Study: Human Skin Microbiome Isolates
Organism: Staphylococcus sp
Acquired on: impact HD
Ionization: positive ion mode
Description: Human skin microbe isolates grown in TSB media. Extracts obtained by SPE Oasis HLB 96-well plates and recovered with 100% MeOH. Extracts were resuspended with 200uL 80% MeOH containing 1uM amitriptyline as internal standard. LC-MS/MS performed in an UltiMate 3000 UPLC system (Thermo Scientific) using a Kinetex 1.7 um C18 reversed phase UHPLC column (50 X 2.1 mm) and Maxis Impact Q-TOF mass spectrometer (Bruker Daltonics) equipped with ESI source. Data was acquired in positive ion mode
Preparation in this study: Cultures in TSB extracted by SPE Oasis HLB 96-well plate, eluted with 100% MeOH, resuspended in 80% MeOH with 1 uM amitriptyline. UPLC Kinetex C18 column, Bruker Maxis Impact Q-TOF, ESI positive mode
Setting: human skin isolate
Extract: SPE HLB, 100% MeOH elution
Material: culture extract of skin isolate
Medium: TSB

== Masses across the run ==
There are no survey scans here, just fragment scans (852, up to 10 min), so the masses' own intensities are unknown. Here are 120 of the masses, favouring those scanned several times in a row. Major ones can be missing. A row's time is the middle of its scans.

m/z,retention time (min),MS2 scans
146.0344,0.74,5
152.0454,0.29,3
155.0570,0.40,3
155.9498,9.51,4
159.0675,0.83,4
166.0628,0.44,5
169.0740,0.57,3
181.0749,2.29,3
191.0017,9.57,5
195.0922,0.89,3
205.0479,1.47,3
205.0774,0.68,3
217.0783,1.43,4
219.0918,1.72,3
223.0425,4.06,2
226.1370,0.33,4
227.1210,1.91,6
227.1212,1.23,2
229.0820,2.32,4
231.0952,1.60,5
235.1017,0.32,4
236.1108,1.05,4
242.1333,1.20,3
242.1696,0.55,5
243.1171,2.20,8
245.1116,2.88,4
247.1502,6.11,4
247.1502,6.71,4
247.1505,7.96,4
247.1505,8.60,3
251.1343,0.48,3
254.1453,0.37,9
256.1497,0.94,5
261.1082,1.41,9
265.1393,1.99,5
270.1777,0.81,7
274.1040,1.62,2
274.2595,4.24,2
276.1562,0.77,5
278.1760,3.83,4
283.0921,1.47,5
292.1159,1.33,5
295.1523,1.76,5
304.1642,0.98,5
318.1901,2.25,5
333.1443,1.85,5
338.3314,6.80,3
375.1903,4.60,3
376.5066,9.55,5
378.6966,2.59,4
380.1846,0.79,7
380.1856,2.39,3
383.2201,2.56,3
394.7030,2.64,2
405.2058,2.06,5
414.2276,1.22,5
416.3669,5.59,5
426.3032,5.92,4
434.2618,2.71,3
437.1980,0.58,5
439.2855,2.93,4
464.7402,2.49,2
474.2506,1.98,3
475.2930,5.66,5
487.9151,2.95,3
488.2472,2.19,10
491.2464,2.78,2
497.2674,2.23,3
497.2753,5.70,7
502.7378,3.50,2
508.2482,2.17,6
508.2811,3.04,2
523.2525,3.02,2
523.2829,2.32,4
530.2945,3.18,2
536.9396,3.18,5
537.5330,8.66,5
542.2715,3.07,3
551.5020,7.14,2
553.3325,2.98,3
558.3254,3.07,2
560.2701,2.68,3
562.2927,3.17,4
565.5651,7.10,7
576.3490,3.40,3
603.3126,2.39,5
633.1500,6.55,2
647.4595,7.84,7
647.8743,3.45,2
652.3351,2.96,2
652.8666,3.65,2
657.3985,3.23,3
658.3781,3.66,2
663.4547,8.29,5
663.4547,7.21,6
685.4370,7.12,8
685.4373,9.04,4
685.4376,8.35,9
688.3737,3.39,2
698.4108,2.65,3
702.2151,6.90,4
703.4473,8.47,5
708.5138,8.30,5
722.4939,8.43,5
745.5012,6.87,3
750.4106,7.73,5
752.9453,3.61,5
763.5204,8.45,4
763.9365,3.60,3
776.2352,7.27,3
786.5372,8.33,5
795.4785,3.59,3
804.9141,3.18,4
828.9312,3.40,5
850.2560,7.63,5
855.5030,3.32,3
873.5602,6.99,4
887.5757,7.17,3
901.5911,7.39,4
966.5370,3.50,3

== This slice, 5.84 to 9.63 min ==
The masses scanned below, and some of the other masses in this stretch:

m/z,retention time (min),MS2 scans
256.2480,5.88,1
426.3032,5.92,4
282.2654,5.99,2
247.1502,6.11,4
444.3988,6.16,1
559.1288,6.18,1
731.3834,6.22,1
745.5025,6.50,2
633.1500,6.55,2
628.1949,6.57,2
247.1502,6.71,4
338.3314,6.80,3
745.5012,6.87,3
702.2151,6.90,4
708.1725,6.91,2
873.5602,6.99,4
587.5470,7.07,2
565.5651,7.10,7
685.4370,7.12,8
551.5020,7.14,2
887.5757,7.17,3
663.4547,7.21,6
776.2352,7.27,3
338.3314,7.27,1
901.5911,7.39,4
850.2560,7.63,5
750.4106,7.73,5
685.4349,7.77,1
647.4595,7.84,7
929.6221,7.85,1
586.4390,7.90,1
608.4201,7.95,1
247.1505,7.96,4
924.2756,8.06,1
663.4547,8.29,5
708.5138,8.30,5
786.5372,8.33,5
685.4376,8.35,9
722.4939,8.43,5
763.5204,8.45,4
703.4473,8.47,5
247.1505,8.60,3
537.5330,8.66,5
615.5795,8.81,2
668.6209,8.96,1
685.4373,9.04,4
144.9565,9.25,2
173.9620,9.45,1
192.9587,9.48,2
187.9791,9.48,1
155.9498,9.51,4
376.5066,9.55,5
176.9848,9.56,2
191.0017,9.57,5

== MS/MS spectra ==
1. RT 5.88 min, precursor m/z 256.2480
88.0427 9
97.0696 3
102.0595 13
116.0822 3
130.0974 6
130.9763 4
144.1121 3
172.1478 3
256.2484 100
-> Unknown.

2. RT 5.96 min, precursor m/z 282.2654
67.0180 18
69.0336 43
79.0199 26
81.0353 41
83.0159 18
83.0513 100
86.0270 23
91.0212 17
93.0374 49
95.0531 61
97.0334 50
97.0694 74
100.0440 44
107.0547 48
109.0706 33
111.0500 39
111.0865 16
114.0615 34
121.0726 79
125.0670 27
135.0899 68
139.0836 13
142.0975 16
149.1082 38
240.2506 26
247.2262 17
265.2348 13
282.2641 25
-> By mass alone: 69.0336 C4H5O+, 67.0180 C4H3O+.

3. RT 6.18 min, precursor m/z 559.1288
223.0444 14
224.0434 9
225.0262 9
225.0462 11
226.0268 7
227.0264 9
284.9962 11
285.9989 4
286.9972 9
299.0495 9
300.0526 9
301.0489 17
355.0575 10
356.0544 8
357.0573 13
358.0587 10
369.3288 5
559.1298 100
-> Tentative composition C26H25ClN6NaO3S+. A better scan would help confirm this.
Assigned peaks: m/z 224.0434 C10H7N3NaO2+; m/z 559.1298 C26H25ClN6NaO3S+ (precursor)
Candidates for C26H25ClN6O3S [M+Na]+, with the chance of each: N#CCCN(C1CCCC1)S(=O)(=O)c1ccc(Nc2ncc3c(n2)-c2ccc(Cl)cc2NC(=O)C3)cc1 (8%); [C-]#[N+]CCN(C1CCCC1)S(=O)(=O)c1ccc(Nc2ncc3c(n2)-c2ccc(Cl)cc2NC(=O)C3)cc1 (3%); none of these (89%)

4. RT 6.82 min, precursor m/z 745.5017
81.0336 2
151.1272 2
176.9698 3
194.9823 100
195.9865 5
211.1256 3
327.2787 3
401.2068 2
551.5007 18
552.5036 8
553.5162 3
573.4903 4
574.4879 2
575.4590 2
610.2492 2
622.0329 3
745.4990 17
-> Tentative composition C38H75NaO10P+.
Assigned peaks: m/z 551.5007 C33H68NaO4+ loss of C5H7O6P; m/z 745.4990 C38H75NaO10P+ (precursor)

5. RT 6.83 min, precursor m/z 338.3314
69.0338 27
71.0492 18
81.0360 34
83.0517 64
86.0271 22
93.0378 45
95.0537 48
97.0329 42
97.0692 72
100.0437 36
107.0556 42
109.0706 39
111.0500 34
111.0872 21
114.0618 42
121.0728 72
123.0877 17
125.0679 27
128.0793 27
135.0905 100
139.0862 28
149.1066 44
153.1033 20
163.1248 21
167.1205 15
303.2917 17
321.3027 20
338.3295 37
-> By mass alone: 71.0492 C4H7O+, 69.0338 C4H5O+.

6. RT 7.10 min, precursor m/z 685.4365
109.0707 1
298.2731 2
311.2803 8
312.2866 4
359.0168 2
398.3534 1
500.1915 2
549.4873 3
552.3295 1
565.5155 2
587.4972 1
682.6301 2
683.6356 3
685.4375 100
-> Tentative composition C37H67O7P2+. A better scan would help confirm this.

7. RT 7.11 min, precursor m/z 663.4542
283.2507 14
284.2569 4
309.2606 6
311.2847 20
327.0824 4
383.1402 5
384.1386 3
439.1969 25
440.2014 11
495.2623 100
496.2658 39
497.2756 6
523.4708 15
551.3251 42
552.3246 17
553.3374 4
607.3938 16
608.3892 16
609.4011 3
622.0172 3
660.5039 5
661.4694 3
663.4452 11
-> The ion is C42H64O4P+. A better scan would help confirm this.

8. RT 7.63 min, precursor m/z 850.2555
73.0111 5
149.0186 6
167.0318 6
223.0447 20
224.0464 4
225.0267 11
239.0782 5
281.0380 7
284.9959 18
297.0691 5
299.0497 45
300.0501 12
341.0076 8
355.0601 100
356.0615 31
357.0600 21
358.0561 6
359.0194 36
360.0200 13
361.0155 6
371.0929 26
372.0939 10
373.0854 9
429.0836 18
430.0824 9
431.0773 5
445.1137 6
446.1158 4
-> Tentative composition C42H44NO18+. This ion alone may not settle the call.
Assigned peaks: m/z 223.0447 C7H11O8+; m/z 225.0267 C9H7NO6+•; m/z 284.9959 C6H7NO12+•; m/z 357.0600 C18H13O8+; m/z 358.0561 C17H12NO8+; m/z 429.0836 C24H15NO7+•; m/z 430.0824 C13H20NO15+; m/z 431.0773 C24H15O8+; m/z 445.1137 C22H21O10+

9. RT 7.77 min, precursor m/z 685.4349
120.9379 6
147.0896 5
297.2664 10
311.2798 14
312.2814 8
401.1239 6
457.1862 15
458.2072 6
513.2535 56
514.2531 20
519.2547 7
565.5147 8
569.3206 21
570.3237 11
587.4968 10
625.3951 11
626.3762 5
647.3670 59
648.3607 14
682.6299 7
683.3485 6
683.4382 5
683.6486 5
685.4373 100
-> Tentative composition C42H63NaO4P+. This ion alone may not settle the call.

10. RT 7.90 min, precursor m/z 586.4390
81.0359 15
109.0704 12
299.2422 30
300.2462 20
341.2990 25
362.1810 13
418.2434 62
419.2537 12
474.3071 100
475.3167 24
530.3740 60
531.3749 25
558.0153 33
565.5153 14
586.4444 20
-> Tentative composition C36H61NO3P+. A better scan would help confirm this. Much of the strong signal is not assigned to this ion.

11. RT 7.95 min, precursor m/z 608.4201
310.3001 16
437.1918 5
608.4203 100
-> Tentative composition C31H64NO6P2+. A better scan would help confirm this.

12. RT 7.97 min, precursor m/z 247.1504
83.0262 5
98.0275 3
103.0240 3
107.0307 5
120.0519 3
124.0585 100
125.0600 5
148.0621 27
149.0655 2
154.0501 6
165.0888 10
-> Unknown.

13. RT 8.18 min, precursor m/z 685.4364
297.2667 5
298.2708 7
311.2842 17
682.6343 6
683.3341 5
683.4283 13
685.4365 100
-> The ion is C42H63NaO4P+. This ion alone may not settle the call.

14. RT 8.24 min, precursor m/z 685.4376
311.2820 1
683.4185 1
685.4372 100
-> The ion is C42H63NaO4P+. This ion alone may not settle the call.

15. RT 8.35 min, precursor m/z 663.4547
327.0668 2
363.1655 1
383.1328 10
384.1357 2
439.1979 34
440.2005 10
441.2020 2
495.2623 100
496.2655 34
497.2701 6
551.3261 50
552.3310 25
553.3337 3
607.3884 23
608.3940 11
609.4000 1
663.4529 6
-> The ion is C42H64O4P+. A better scan would help confirm this.

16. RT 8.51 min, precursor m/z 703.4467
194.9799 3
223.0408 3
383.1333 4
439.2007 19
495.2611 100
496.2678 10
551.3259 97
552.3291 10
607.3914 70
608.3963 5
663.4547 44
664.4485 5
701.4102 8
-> Tentative composition C42H65NaO5P+.
Assigned peaks: m/z 439.2007 C24H33NaO4P+; m/z 551.3259 C32H49NaO4P+ loss of C10H16O; m/z 607.3914 C38H56O4P+ loss of C4H9NaO; m/z 663.4547 C42H64O4P+ loss of HNaO

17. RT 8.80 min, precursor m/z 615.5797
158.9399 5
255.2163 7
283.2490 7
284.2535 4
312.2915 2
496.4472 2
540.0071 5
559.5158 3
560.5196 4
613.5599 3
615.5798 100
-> Tentative composition C38H76N2NaO2+. A better scan would help confirm this.

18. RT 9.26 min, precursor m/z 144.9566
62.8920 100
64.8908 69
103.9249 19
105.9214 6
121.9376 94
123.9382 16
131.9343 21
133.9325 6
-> Likely inorganic or metal-containing ion.

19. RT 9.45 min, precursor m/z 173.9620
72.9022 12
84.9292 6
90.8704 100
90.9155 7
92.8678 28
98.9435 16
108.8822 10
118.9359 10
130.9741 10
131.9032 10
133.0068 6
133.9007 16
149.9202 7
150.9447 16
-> Likely inorganic or metal-containing ion.

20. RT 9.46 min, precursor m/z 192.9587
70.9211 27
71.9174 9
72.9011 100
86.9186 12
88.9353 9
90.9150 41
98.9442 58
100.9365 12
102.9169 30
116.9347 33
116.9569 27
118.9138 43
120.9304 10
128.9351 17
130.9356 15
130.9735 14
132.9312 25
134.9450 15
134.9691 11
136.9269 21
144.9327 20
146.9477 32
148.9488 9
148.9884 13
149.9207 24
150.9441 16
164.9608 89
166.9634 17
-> Likely inorganic or metal-containing ion.

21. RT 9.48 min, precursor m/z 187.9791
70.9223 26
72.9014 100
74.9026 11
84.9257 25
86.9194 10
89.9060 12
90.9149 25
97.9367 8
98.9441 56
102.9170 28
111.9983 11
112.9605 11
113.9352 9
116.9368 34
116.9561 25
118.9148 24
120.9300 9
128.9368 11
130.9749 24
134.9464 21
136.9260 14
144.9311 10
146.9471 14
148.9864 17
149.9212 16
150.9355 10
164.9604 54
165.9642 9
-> Likely inorganic or metal-containing ion.

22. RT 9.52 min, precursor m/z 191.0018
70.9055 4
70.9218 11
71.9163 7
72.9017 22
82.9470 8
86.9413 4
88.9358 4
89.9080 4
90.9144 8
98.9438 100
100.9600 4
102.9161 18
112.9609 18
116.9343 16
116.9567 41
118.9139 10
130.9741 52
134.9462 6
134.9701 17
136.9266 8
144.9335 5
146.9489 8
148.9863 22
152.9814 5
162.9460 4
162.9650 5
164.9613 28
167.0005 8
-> Likely inorganic or metal-containing ion.

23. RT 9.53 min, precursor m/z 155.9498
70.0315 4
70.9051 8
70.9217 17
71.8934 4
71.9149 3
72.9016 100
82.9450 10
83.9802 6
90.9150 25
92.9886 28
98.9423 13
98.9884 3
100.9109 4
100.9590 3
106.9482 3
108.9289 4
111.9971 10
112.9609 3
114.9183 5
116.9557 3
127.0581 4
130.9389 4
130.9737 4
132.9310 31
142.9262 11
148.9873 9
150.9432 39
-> Likely inorganic or metal-containing ion.

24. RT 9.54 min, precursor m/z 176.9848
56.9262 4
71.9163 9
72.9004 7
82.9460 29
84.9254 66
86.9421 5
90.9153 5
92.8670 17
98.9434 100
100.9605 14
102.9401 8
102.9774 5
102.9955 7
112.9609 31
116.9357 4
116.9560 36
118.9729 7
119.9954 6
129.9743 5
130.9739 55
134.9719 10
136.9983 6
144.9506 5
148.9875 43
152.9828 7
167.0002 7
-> Likely inorganic or metal-containing ion.

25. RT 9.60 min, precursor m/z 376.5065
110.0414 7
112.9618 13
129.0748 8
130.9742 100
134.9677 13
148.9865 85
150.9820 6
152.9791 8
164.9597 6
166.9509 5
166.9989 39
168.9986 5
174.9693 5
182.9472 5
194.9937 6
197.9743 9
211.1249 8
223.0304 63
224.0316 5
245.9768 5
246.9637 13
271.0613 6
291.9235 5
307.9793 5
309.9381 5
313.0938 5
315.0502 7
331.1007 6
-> Likely inorganic or metal-containing ion. A better scan would help confirm this.

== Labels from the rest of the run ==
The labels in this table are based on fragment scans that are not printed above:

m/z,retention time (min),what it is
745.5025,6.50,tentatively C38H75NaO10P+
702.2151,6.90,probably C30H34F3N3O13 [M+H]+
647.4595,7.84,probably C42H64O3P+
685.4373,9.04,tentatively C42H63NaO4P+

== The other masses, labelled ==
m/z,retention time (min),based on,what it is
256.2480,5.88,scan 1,not assigned
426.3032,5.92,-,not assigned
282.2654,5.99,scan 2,not assigned
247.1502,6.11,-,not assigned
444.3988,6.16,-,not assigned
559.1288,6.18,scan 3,tentatively C26H25ClN6NaO3S+
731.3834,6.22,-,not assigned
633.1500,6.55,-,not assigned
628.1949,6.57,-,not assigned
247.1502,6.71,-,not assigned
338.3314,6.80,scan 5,not assigned
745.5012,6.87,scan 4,tentatively C38H75NaO10P+
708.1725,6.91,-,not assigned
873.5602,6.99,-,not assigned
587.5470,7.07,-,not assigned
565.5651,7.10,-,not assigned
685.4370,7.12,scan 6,tentatively C37H67O7P2+
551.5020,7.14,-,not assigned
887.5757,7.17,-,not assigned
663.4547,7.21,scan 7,probably C42H64O4P+
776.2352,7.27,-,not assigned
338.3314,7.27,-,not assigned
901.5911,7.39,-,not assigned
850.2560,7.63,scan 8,tentatively C42H44NO18+
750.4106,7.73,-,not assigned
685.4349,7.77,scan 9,tentatively C42H63NaO4P+
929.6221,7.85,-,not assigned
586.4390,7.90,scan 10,tentatively C36H61NO3P+ (the spectrum may be mixed)
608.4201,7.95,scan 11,tentatively C31H64NO6P2+
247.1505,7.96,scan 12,not assigned
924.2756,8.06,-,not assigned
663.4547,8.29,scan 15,probably C42H64O4P+
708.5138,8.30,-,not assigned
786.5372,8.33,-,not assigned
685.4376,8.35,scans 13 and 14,probably C42H63NaO4P+
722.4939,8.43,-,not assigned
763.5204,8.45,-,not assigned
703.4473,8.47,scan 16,tentatively C42H65NaO5P+
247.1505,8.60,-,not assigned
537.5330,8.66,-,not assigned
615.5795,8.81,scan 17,tentatively C38H76N2NaO2+
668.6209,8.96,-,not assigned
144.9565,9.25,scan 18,probably an inorganic or metal-containing ion
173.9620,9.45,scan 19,probably an inorganic or metal-containing ion
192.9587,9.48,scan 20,probably an inorganic or metal-containing ion
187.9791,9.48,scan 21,probably an inorganic or metal-containing ion
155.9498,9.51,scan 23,probably an inorganic or metal-containing ion
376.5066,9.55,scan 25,probably an inorganic or metal-containing ion
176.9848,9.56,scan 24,probably an inorganic or metal-containing ion
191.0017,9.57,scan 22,probably an inorganic or metal-containing ion